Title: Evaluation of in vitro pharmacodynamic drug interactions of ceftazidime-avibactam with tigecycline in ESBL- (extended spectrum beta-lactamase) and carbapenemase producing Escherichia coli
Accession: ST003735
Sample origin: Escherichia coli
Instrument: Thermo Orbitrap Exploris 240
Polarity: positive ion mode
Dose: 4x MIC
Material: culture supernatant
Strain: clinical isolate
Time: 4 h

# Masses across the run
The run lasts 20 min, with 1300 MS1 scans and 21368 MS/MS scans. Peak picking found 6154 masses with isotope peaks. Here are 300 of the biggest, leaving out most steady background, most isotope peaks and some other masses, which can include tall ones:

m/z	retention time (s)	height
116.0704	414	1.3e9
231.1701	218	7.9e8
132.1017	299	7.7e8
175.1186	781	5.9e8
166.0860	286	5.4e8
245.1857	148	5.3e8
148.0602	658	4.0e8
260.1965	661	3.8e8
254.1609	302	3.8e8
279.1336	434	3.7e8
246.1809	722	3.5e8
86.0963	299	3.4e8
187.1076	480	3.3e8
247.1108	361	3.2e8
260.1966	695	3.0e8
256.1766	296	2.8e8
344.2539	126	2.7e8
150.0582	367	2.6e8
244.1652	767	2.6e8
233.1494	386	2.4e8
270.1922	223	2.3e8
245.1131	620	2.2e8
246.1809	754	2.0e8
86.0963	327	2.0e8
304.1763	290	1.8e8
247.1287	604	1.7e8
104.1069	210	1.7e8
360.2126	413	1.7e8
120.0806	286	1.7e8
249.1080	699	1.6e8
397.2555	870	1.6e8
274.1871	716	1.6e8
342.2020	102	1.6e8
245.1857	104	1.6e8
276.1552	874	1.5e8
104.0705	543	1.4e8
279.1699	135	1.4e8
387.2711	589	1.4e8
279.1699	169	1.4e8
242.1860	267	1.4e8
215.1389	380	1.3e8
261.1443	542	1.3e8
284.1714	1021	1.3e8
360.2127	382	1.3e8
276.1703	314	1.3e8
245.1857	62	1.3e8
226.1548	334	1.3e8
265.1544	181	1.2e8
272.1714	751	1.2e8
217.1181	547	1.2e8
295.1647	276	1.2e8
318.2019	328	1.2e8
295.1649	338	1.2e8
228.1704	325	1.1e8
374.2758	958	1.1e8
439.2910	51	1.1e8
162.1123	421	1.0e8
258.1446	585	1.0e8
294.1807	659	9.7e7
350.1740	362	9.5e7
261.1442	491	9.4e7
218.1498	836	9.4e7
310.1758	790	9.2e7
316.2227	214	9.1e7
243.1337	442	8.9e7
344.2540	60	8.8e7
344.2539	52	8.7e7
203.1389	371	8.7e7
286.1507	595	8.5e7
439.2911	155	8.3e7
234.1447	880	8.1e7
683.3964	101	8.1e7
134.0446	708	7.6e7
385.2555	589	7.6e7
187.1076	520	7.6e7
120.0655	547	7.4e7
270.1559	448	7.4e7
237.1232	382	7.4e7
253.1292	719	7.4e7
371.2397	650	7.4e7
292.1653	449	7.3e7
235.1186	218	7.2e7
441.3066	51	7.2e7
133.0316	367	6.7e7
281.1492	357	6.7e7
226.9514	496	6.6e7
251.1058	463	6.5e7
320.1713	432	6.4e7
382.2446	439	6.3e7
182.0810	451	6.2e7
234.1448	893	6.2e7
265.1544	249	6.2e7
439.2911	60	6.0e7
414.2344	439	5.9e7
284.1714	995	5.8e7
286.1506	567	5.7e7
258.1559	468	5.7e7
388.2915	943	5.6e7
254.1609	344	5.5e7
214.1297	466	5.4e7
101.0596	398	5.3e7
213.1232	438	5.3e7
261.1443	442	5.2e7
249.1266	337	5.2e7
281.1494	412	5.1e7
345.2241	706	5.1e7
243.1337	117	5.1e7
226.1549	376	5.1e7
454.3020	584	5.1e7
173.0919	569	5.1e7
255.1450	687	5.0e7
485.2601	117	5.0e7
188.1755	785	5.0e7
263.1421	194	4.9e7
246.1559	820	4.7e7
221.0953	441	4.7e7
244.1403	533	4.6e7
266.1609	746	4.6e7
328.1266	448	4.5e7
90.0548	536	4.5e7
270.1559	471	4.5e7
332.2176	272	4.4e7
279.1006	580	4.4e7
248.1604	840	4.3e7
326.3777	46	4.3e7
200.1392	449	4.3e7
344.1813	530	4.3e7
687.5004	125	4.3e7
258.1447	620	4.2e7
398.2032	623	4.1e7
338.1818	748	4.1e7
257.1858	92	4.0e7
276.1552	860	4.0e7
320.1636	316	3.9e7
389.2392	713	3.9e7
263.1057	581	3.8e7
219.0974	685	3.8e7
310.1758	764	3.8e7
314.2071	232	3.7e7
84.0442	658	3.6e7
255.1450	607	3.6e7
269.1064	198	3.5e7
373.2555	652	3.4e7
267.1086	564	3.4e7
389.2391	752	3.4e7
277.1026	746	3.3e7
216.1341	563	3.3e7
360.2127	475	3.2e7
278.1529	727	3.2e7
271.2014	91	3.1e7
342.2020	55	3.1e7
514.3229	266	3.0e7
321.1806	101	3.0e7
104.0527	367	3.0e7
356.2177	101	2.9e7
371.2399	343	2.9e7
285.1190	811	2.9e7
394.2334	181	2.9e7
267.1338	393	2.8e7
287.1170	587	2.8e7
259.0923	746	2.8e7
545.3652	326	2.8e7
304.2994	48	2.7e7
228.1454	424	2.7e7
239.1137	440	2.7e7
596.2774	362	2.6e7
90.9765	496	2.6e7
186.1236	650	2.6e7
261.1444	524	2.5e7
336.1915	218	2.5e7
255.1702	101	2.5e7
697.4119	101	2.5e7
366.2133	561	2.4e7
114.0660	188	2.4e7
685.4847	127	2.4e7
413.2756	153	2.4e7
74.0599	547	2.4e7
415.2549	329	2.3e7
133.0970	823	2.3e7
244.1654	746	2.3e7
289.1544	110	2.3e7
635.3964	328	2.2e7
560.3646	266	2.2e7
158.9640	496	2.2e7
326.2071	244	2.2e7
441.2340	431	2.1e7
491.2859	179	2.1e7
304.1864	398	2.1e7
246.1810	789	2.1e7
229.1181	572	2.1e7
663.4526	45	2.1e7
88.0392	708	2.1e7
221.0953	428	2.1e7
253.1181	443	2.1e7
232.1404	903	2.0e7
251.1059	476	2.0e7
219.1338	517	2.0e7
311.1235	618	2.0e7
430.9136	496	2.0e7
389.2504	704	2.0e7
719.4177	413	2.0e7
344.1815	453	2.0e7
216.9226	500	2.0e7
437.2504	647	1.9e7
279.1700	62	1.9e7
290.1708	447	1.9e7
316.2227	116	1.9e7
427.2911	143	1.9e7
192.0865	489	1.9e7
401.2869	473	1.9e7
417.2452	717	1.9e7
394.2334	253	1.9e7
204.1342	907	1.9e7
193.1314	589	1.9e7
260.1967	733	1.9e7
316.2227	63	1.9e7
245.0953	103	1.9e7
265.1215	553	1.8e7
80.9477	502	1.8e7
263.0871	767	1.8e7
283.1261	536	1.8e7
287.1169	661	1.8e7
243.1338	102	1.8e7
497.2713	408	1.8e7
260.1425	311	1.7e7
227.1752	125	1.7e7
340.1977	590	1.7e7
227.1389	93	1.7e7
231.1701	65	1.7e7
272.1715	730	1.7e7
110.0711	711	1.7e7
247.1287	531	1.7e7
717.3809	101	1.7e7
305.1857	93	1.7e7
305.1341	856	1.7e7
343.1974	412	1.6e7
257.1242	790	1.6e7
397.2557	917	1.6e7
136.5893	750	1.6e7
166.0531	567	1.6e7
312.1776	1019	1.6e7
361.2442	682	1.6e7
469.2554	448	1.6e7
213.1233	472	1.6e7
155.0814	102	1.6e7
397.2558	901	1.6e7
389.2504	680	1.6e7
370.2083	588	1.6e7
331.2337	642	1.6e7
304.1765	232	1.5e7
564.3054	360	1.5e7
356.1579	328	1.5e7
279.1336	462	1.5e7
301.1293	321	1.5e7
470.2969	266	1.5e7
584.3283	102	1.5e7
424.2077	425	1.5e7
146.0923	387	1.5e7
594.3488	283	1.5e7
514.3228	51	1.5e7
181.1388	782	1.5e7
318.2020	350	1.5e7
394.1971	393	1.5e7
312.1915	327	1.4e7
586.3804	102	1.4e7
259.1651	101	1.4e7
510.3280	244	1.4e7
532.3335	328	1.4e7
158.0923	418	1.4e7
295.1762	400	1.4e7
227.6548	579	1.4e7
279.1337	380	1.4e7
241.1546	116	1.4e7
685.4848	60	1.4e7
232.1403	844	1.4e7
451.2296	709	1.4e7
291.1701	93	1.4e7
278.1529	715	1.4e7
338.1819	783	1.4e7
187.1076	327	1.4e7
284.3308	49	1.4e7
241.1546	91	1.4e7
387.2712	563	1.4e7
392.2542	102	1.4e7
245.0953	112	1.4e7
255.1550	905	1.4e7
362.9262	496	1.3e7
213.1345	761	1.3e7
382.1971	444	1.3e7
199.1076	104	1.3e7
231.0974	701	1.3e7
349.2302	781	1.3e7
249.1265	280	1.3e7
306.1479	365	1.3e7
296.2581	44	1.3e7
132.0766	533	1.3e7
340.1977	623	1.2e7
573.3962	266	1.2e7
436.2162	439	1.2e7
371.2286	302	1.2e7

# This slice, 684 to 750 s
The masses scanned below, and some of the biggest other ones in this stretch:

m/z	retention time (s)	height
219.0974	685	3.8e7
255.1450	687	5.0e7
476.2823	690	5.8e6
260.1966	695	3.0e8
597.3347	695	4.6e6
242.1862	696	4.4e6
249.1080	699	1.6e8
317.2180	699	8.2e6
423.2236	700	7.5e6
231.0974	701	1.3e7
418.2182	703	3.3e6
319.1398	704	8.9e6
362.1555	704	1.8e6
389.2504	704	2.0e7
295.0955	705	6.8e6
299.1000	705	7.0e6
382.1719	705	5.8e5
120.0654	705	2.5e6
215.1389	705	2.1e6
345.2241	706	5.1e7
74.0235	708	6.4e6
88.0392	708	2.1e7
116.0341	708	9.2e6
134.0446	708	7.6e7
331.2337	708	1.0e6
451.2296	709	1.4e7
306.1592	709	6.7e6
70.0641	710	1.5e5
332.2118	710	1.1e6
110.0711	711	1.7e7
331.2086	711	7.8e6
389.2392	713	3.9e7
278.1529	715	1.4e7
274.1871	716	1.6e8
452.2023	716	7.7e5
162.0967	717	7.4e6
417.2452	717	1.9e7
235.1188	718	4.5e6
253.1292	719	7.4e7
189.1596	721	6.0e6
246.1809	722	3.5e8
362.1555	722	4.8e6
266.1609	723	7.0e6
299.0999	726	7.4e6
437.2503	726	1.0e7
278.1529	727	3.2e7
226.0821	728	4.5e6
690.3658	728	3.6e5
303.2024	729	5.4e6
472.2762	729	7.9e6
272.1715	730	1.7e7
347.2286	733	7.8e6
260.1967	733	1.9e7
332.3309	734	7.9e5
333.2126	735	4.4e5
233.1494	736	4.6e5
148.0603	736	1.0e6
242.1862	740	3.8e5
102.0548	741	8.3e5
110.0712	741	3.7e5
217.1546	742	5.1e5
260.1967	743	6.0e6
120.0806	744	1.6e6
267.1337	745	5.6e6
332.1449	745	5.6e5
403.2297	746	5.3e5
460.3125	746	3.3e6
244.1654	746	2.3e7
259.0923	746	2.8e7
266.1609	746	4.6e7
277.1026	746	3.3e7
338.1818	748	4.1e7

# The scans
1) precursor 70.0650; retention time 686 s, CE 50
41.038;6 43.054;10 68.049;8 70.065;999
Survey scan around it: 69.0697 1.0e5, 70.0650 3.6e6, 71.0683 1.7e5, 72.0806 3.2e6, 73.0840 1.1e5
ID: Composition C4H8N+; not identified further. Possibly formed in the source. Estimated probability 0.99.
Annotated peaks: 70.065: C4H8N+ (precursor); 43.054: C3H7+ (HCN lost); 41.038: C3H5+ (CH3N lost)

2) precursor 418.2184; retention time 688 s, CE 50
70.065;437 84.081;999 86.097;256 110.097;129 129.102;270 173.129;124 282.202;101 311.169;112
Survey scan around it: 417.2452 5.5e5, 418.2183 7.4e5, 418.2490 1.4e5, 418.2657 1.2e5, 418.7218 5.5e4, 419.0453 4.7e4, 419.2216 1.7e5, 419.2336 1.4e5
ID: Formula candidates: C18H32N3O8+ 0.62. If right, neutral C18H31N3O8, [M+H]+. Assuming C18H32N3O8+: peaks explained: 311.169 C13H27O8+, 282.202 C11H28N3O5+, 129.102 C6H13N2O+, 110.097 C7H12N+, 86.097 C5H12N+, 84.081 C5H10N+, 70.065 C4H8N+. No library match.

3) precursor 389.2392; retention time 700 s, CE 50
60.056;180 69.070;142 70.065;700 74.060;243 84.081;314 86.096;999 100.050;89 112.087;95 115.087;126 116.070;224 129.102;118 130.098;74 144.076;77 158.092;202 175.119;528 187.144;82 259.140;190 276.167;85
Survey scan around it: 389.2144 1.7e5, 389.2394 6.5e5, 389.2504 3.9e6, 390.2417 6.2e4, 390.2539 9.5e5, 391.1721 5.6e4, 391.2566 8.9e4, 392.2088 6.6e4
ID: Ion C17H33N4O6+, likely [M+H]+ of C17H32N4O6; structure open. Estimated probability 0.93. Class: Polypeptides. This scan alone may not settle the call. The spectrum may be mixed.
Annotated peaks: 259.140: C10H19N4O4+; 187.144: C9H19N2O2+; 175.119: C6H15N4O2+; 158.092: C6H12N3O2+; 144.076: C5H10N3O2+; 130.098: C5H12N3O+; 129.102: C6H13N2O+; 116.070: C5H10NO2+; 115.087: C5H11N2O+; 112.087: C5H10N3+; 100.050: C3H6N3O+; 86.096: C5H12N+; 84.081: C5H10N+; 74.060: C3H8NO+; 70.065: C4H8N+; 69.070: C5H9+
Candidates for C17H32N4O6 [M+H]+, with the chance of each: Lys-Ile-Glu, CCC(C)C(NC(=O)C(N)CCCCN)C(=O)NC(CCC(=O)O)C(=O)O (0.27); Lys-Leu-Glu, CC(C)CC(NC(=O)C(N)CCCCN)C(=O)NC(CCC(=O)O)C(=O)O (0.10); not listed (0.63)

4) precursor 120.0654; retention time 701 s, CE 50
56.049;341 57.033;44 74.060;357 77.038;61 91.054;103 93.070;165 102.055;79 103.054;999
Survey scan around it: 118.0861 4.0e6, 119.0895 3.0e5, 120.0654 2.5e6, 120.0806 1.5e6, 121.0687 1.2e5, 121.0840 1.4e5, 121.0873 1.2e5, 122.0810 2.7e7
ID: Ion C4H10NO3+, likely [M+H]+ of C4H9NO3; structure open.

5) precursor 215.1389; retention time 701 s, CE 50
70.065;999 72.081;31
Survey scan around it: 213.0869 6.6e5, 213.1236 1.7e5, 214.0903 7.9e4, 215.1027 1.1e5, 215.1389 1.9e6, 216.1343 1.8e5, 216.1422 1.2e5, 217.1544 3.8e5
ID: [M+H]+ of C10H18N2O3; probably H-Pro-Val-OH, CC(C)C(NC(=O)C1CCCN1)C(=O)O or a near isomer. Estimated probability 0.78. Class: Carboxylic acids and derivatives.
Annotated peaks: 70.065: C4H8N+

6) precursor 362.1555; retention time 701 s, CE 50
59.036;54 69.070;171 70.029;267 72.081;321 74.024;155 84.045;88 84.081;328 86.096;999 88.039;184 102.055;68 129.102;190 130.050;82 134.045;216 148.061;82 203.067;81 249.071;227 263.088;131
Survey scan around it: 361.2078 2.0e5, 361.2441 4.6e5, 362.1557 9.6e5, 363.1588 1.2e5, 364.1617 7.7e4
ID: Ion C14H24N3O8+, likely [M+H]+ of C14H23N3O8; structure open. Estimated probability 0.99.
Annotated peaks: 263.088: C9H15N2O7+ (C5H9NO lost); 249.071: C8H13N2O7+; 148.061: C5H10NO4+; 134.045: C4H8NO4+; 130.050: C5H8NO3+; 129.102: C6H13N2O+; 102.055: C4H8NO2+; 88.039: C3H6NO2+; 86.096: C5H12N+; 84.081: C5H10N+; 84.045: C4H6NO+; 74.024: C2H4NO2+; 72.081: C4H10N+; 70.029: C3H4NO+; 69.070: C5H9+
Candidates for C14H23N3O8 [M+H]+, with the chance of each: Ile-Asp-Asp, CCC(C)C(N)C(=O)NC(CC(=O)O)C(=O)NC(CC(=O)O)C(=O)O (0.07); Leu-Asp-Asp, CC(C)CC(N)C(=O)NC(CC(=O)O)C(=O)NC(CC(=O)O)C(=O)O (0.05); not listed (0.88)

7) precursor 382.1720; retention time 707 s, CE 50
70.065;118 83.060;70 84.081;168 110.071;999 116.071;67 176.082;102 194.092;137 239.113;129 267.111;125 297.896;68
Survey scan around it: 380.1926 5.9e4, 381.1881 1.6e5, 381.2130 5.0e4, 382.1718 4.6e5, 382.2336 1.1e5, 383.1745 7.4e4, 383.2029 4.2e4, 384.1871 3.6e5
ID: [M+H]+ of C16H23N5O6; a weak lead is NC(Cc1cnc[nH]1)C(=O)NC(CCC(=O)O)C(=O)N1CCCC1C(=O)O or something close to it. Estimated probability 0.68. Class: Carboxylic acids and derivatives.
Annotated peaks: 267.111: C14H13N5O+•; 239.113: C10H15N4O3+; 194.092: C9H12N3O2+; 176.082: C9H10N3O+; 116.071: C5H10NO2+; 110.071: C5H8N3+; 84.081: C5H10N+; 83.060: C4H7N2+; 70.065: C4H8N+

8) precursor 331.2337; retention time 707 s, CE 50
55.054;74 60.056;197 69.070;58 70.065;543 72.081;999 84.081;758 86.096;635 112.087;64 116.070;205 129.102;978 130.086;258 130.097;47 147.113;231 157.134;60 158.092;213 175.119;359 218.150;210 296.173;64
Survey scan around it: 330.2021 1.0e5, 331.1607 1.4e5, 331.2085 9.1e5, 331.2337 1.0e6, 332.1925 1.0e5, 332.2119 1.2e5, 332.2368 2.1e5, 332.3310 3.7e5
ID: [M+H]+ of C15H30N4O4; a weak lead is isoleucylalanyllysine, CCC(C)C(N)C(=O)NC(C)C(=O)NC(CCCCN)C(=O)O or something close to it. Estimated probability 0.52. Class: Polypeptides. The spectrum may be mixed.
Annotated peaks: 218.150: C9H20N3O3+; 175.119: C6H15N4O2+; 158.092: C6H12N3O2+; 157.134: C8H17N2O+; 147.113: C6H15N2O2+; 130.097: C5H12N3O+; 130.086: C6H12NO2+; 129.102: C6H13N2O+; 116.070: C5H10NO2+; 112.087: C5H10N3+; 86.096: C5H12N+; 84.081: C5H10N+; 72.081: C4H10N+; 70.065: C4H8N+; 69.070: C5H9+; 55.054: C4H7+
Candidates for C15H30N4O4 [M+H]+, with the chance of each: isoleucylalanyllysine, CCC(C)C(N)C(=O)NC(C)C(=O)NC(CCCCN)C(=O)O (0.19); not listed (0.81)

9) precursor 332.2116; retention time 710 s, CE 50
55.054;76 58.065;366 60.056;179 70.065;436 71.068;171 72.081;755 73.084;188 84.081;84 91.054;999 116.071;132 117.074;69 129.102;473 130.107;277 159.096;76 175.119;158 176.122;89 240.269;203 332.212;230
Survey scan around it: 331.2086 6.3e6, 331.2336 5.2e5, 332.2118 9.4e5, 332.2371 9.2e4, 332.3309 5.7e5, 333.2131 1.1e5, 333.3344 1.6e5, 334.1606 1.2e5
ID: Tentative composition C13H27N6O4+. What was isolated is the M+1 isotope of that ion. Estimated probability 0.73.

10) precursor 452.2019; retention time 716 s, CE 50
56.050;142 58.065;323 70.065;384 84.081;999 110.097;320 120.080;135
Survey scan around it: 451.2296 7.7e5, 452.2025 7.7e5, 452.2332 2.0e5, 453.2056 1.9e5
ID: Formula candidates: C21H30N3O8+ 0.53. If right, neutral C21H29N3O8, [M+H]+. Assuming C21H30N3O8+: assigned product ions: 120.080 C8H10N+, 110.097 C7H12N+, 84.081 C5H10N+, 70.065 C4H8N+, 58.065 C3H8N+, 56.050 C3H6N+. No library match.

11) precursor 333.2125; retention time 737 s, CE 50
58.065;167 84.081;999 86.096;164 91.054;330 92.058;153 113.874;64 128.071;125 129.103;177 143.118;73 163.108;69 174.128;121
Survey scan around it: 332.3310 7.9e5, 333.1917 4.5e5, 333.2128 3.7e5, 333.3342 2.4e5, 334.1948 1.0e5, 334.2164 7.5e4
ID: Tentative composition C14H29N4O5+. This ion alone may not settle the call. Estimated probability 0.84. The spectrum may be mixed.
Annotated peaks: 174.128: C12H16N+; 163.108: C6H15N2O3+; 143.118: C7H15N2O+; 129.103: C6H13N2O+; 128.071: C6H10NO2+; 91.054: C7H7+; 86.096: C5H12N+; 84.081: C5H10N+; 58.065: C3H8N+

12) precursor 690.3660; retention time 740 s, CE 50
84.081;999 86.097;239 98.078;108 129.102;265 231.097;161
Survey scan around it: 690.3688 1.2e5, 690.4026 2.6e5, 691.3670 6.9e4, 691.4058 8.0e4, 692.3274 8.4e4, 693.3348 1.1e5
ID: Composition C29H52N7O12+; not identified further. This scan alone may not settle the call. Estimated probability 0.96. The spectrum may be mixed.
Annotated peaks: 231.097: C9H15N2O5+; 129.102: C6H13N2O+; 86.097: C5H12N+; 84.081: C5H10N+

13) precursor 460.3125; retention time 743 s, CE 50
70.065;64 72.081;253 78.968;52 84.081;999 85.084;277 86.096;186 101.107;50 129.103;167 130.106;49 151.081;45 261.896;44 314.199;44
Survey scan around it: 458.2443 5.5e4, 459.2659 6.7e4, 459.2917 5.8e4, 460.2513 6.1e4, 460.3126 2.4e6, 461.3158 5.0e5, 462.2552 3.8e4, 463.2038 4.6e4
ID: Ion C21H42N5O6+, likely [M+H]+ of C21H41N5O6; structure open. Estimated probability 0.95.
Annotated peaks: 129.103: C6H13N2O+; 101.107: C5H13N2+; 86.096: C5H12N+; 84.081: C5H10N+; 72.081: C4H10N+; 70.065: C4H8N+

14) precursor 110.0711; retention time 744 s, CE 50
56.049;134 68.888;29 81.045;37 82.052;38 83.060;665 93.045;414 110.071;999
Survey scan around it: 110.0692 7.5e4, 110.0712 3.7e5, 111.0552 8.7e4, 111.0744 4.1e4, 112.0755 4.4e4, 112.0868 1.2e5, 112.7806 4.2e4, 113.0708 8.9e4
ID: Composition C5H8N3+; not identified further. Possibly formed in the source. Estimated probability 1.00.
Annotated peaks: 110.071: C5H8N3+ (precursor); 93.045: C5H5N2+ (NH3 lost); 83.060: C4H7N2+ (HCN lost); 81.045: C4H5N2+ (CH3N lost); 56.049: C3H6N+ (C2H2N2 lost)

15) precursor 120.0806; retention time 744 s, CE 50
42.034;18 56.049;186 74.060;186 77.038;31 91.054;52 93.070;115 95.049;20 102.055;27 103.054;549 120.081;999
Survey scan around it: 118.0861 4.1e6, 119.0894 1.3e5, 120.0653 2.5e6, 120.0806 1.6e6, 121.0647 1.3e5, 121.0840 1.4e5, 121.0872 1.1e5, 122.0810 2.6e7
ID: Composition C8H10N+; not identified further. Possibly formed in the source. Estimated probability 1.00.
Annotated peaks: 120.081: C8H10N+ (precursor); 103.054: C8H7+ (NH3 lost); 93.070: C7H9+ (HCN lost); 91.054: C7H7+ (CH3N lost); 77.038: C6H5+ (C2H5N lost); 56.049: C3H6N+ (C5H4 lost)

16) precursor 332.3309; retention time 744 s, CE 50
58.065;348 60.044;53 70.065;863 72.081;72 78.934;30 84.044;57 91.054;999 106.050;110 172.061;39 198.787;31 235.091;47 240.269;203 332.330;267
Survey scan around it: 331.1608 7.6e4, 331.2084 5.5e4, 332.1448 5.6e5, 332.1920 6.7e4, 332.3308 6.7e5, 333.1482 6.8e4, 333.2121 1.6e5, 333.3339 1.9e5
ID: [M]+ of C23H42N: Benzyl-dimethyl-tetradecylammonium, CCCCCCCCCCCCCC[N+](C)(C)Cc1ccccc1, or an isomer much like it. Estimated probability 0.90. Class: Benzene and substituted derivatives. This scan alone may not settle the call.
Annotated peaks: 332.330: C23H42N+ (precursor); 240.269: C16H34N+ (C7H8 lost); 91.054: C7H7+; 72.081: C4H10N+; 70.065: C4H8N+; 58.065: C3H8N+

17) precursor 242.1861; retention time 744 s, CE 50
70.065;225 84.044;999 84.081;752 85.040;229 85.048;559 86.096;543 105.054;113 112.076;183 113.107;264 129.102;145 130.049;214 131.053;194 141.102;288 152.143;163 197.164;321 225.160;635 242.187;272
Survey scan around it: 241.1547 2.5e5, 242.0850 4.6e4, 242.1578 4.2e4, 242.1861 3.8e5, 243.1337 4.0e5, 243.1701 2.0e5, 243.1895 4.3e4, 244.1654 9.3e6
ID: Composition C12H24N3O2+; not identified further. Estimated probability 0.94.
Annotated peaks: 242.187: C12H24N3O2+ (precursor); 225.160: C12H21N2O2+ (NH3 lost); 152.143: C10H18N+ (C2H6N2O2 lost); 141.102: C7H13N2O+; 129.102: C6H13N2O+; 113.107: C6H13N2+; 112.076: C6H10NO+; 86.096: C5H12N+; 85.040: C3H5N2O+; 84.081: C5H10N+; 84.044: C4H6NO+; 70.065: C4H8N+

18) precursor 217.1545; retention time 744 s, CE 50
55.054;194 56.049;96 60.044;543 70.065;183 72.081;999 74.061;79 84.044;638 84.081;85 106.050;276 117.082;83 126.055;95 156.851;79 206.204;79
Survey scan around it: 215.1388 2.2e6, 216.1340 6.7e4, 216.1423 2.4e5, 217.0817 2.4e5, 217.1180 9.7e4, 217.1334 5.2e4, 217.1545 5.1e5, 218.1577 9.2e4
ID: Ion C10H21N2O3+, likely [M+H]+ of C10H20N2O3; structure open. Estimated probability 0.82. Class: Carboxylic acids and derivatives.
Annotated peaks: 106.050: C3H8NO3+; 84.081: C5H10N+; 84.044: C4H6NO+; 74.061: C3H8NO+; 72.081: C4H10N+; 70.065: C4H8N+; 60.044: C2H6NO+; 56.049: C3H6N+; 55.054: C4H7+

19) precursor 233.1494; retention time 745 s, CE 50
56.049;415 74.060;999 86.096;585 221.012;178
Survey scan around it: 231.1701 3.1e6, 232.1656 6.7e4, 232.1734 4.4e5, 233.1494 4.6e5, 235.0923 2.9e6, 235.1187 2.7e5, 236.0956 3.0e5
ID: Ion C10H21N2O4+, likely [M+H]+ of C10H20N2O4; structure open. Estimated probability 0.99. Class: Carboxylic acids and derivatives.
Annotated peaks: 86.096: C5H12N+; 74.060: C3H8NO+; 56.049: C3H6N+
Candidates for C10H20N2O4 [M+H]+, with the chance of each: Threonylleucine, CC(C)CC(NC(=O)C(N)C(C)O)C(=O)O (0.11); Thr-Ile, CCC(C)C(NC(=O)C(N)C(C)O)C(=O)O (0.05); not listed (0.84)

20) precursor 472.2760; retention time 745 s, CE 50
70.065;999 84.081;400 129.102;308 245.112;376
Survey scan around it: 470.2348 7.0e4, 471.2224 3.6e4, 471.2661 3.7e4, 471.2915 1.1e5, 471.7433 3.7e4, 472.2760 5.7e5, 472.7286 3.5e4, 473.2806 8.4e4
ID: Composition C21H38N5O7+; not identified further. Estimated probability 1.00.
Annotated peaks: 245.112: C10H17N2O5+; 129.102: C6H13N2O+; 84.081: C5H10N+; 70.065: C4H8N+

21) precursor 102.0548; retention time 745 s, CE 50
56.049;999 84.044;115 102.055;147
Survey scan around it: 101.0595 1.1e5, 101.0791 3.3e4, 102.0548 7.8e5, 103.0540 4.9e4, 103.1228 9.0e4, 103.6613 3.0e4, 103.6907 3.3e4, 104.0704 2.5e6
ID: Composition C4H8NO2+; not identified further. Possibly formed in the source. Estimated probability 1.00.
Annotated peaks: 102.055: C4H8NO2+ (precursor); 84.044: C4H6NO+ (H2O lost); 56.049: C3H6N+ (CH2O2 lost)

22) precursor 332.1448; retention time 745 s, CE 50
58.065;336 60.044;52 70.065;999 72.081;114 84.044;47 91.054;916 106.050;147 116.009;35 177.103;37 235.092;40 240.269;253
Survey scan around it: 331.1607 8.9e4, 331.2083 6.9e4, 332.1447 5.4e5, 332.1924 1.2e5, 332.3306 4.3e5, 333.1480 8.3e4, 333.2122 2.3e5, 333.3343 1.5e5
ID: Tentative composition C13H22N3O7+. Estimated probability 0.61. The spectrum may be mixed.
Annotated peaks: 235.092: C8H15N2O6+ (C5H7NO lost); 106.050: C3H8NO3+; 91.054: C7H7+; 84.044: C4H6NO+; 72.081: C4H10N+; 70.065: C4H8N+; 60.044: C2H6NO+; 58.065: C3H8N+
Candidates for C13H21N3O7 [M+H]+, with the chance of each: Pro-Glu-Ser, O=C(O)CCC(NC(=O)C1CCCN1)C(=O)NC(CO)C(=O)O (0.26); not listed (0.74)

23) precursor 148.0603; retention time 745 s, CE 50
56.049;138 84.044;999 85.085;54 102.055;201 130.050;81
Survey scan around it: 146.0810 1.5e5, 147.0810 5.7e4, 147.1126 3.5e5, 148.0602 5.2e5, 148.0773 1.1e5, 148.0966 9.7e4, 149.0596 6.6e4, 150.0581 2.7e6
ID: Composition C5H10NO4+; not identified further. Estimated probability 1.00. Class: Carboxylic acids and derivatives.
Annotated peaks: 130.050: C5H8NO3+ (H2O lost); 102.055: C4H8NO2+ (CH2O2 lost); 84.044: C4H6NO+ (CH2O2 + H2O lost); 56.049: C3H6N+ (C2H4O4 lost)

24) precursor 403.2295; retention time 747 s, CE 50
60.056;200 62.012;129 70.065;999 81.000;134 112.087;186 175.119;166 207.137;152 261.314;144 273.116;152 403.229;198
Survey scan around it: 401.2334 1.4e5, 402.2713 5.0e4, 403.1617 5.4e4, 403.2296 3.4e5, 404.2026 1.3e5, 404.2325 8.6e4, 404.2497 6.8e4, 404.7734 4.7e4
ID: Ion C16H31N6O6+, likely [M+H]+ of C16H30N6O6; structure open. Estimated probability 0.93. Class: Polypeptides.
Annotated peaks: 403.229: C16H31N6O6+ (precursor); 175.119: C6H15N4O2+; 112.087: C5H10N3+; 70.065: C4H8N+

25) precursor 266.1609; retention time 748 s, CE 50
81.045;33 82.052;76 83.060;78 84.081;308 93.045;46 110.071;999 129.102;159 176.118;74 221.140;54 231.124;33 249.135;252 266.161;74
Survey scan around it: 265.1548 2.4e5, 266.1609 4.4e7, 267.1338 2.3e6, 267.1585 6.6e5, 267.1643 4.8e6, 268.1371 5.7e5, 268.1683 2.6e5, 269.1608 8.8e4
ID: Composition C12H20N5O2+; not identified further. Estimated probability 0.95. Class: Carboxylic acids and derivatives.
Annotated peaks: 266.161: C12H20N5O2+ (precursor); 249.135: C12H17N4O2+ (NH3 lost); 176.118: C10H14N3+ (C2H6N2O2 lost); 129.102: C6H13N2O+; 110.071: C5H8N3+; 93.045: C5H5N2+; 84.081: C5H10N+; 83.060: C4H7N2+

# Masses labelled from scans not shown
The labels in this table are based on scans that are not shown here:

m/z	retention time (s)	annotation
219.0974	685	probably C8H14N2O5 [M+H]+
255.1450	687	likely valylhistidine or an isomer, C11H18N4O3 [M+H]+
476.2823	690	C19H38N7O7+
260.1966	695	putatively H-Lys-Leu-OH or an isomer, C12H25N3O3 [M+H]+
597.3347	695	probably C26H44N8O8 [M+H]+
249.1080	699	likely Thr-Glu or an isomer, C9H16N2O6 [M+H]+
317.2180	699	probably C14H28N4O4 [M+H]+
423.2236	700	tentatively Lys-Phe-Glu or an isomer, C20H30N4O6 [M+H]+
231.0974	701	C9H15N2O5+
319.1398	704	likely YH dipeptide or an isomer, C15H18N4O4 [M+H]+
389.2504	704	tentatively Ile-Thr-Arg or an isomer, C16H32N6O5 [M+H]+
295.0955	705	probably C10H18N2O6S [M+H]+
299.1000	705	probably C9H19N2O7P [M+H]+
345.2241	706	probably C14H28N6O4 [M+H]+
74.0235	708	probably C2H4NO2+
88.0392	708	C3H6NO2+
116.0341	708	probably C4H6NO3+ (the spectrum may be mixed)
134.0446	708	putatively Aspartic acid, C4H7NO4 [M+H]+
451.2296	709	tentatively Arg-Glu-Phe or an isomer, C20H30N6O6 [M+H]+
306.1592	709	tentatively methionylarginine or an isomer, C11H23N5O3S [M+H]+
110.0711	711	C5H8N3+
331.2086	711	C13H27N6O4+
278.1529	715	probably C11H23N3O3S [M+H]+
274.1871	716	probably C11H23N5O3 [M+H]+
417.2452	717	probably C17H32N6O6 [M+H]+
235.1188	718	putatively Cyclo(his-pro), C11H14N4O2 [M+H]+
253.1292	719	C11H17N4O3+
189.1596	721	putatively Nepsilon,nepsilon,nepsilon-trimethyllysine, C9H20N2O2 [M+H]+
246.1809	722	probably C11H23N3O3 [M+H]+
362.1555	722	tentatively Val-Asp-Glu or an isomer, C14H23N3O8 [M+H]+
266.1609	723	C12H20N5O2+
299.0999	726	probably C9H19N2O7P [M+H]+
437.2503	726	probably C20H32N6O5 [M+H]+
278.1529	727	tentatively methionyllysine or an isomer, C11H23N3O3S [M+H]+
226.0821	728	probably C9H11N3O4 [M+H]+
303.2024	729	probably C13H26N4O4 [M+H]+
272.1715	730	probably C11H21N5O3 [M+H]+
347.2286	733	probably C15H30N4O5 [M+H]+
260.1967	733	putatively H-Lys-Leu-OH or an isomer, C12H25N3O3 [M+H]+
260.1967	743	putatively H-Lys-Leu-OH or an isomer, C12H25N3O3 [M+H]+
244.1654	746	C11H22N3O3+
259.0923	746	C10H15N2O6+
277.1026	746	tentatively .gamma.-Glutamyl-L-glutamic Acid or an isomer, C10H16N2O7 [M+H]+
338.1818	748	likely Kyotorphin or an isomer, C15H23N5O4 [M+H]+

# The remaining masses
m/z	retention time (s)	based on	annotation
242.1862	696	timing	probably [M+H-H2O]+ of the molecule that gives 260.1966 (putatively H-Lys-Leu-OH or an isomer)
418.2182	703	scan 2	no label
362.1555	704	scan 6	probably C14H23N3O8 [M+H]+
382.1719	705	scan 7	tentatively NC(Cc1cnc[nH]1)C(=O)NC(CCC(=O)O)C(=O)N1CCCC1C(=O)O or an isomer, C16H23N5O6 [M+H]+
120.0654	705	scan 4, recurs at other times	probably C4H9NO3 [M+H]+ (perhaps background, or a peak's tail)
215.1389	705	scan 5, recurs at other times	likely H-Pro-Val-OH or an isomer, C10H18N2O3 [M+H]+ (perhaps background, or a peak's tail)
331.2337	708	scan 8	tentatively isoleucylalanyllysine or an isomer, C15H30N4O4 [M+H]+ (the spectrum may be mixed)
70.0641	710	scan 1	C4H8N+
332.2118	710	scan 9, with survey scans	probably an isotope peak of 331.2086
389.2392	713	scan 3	probably C17H32N4O6 [M+H]+ (the spectrum may be mixed)
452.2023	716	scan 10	no label
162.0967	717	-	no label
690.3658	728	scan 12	probably C29H52N7O12+ (the spectrum may be mixed)
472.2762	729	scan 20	C21H38N5O7+
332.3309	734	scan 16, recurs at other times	likely Benzyl-dimethyl-tetradecylammonium or an isomer, C23H42N [M]+, usually a lab contaminant (perhaps background, or a peak's tail)
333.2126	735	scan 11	tentatively C14H29N4O5+ (the spectrum may be mixed)
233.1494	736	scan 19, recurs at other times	probably C10H20N2O4 [M+H]+ (perhaps background, or a peak's tail)
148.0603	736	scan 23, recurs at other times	C5H10NO4+ (perhaps background, or a peak's tail)
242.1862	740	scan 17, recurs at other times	C12H24N3O2+ (perhaps background, or a peak's tail)
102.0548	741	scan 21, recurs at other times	C4H8NO2+ (perhaps background, or a peak's tail)
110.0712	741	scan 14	C5H8N3+
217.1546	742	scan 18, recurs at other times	probably C10H20N2O3 [M+H]+ (perhaps background, or a peak's tail)
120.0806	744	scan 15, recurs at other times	C8H10N+ (perhaps background, or a peak's tail)
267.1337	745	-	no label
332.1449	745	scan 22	tentatively C13H22N3O7+ (the spectrum may be mixed)
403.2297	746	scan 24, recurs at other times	probably C16H30N6O6 [M+H]+ (perhaps background, or a peak's tail)
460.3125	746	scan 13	probably C21H41N5O6 [M+H]+
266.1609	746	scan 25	C12H20N5O2+

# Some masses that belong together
- At 695 s, 2 masses probably come from one molecule, putatively H-Lys-Leu-OH or an isomer (C12H25N3O3): 260.1966 [M+H]+ and 242.1862 [M+H-H2O]+.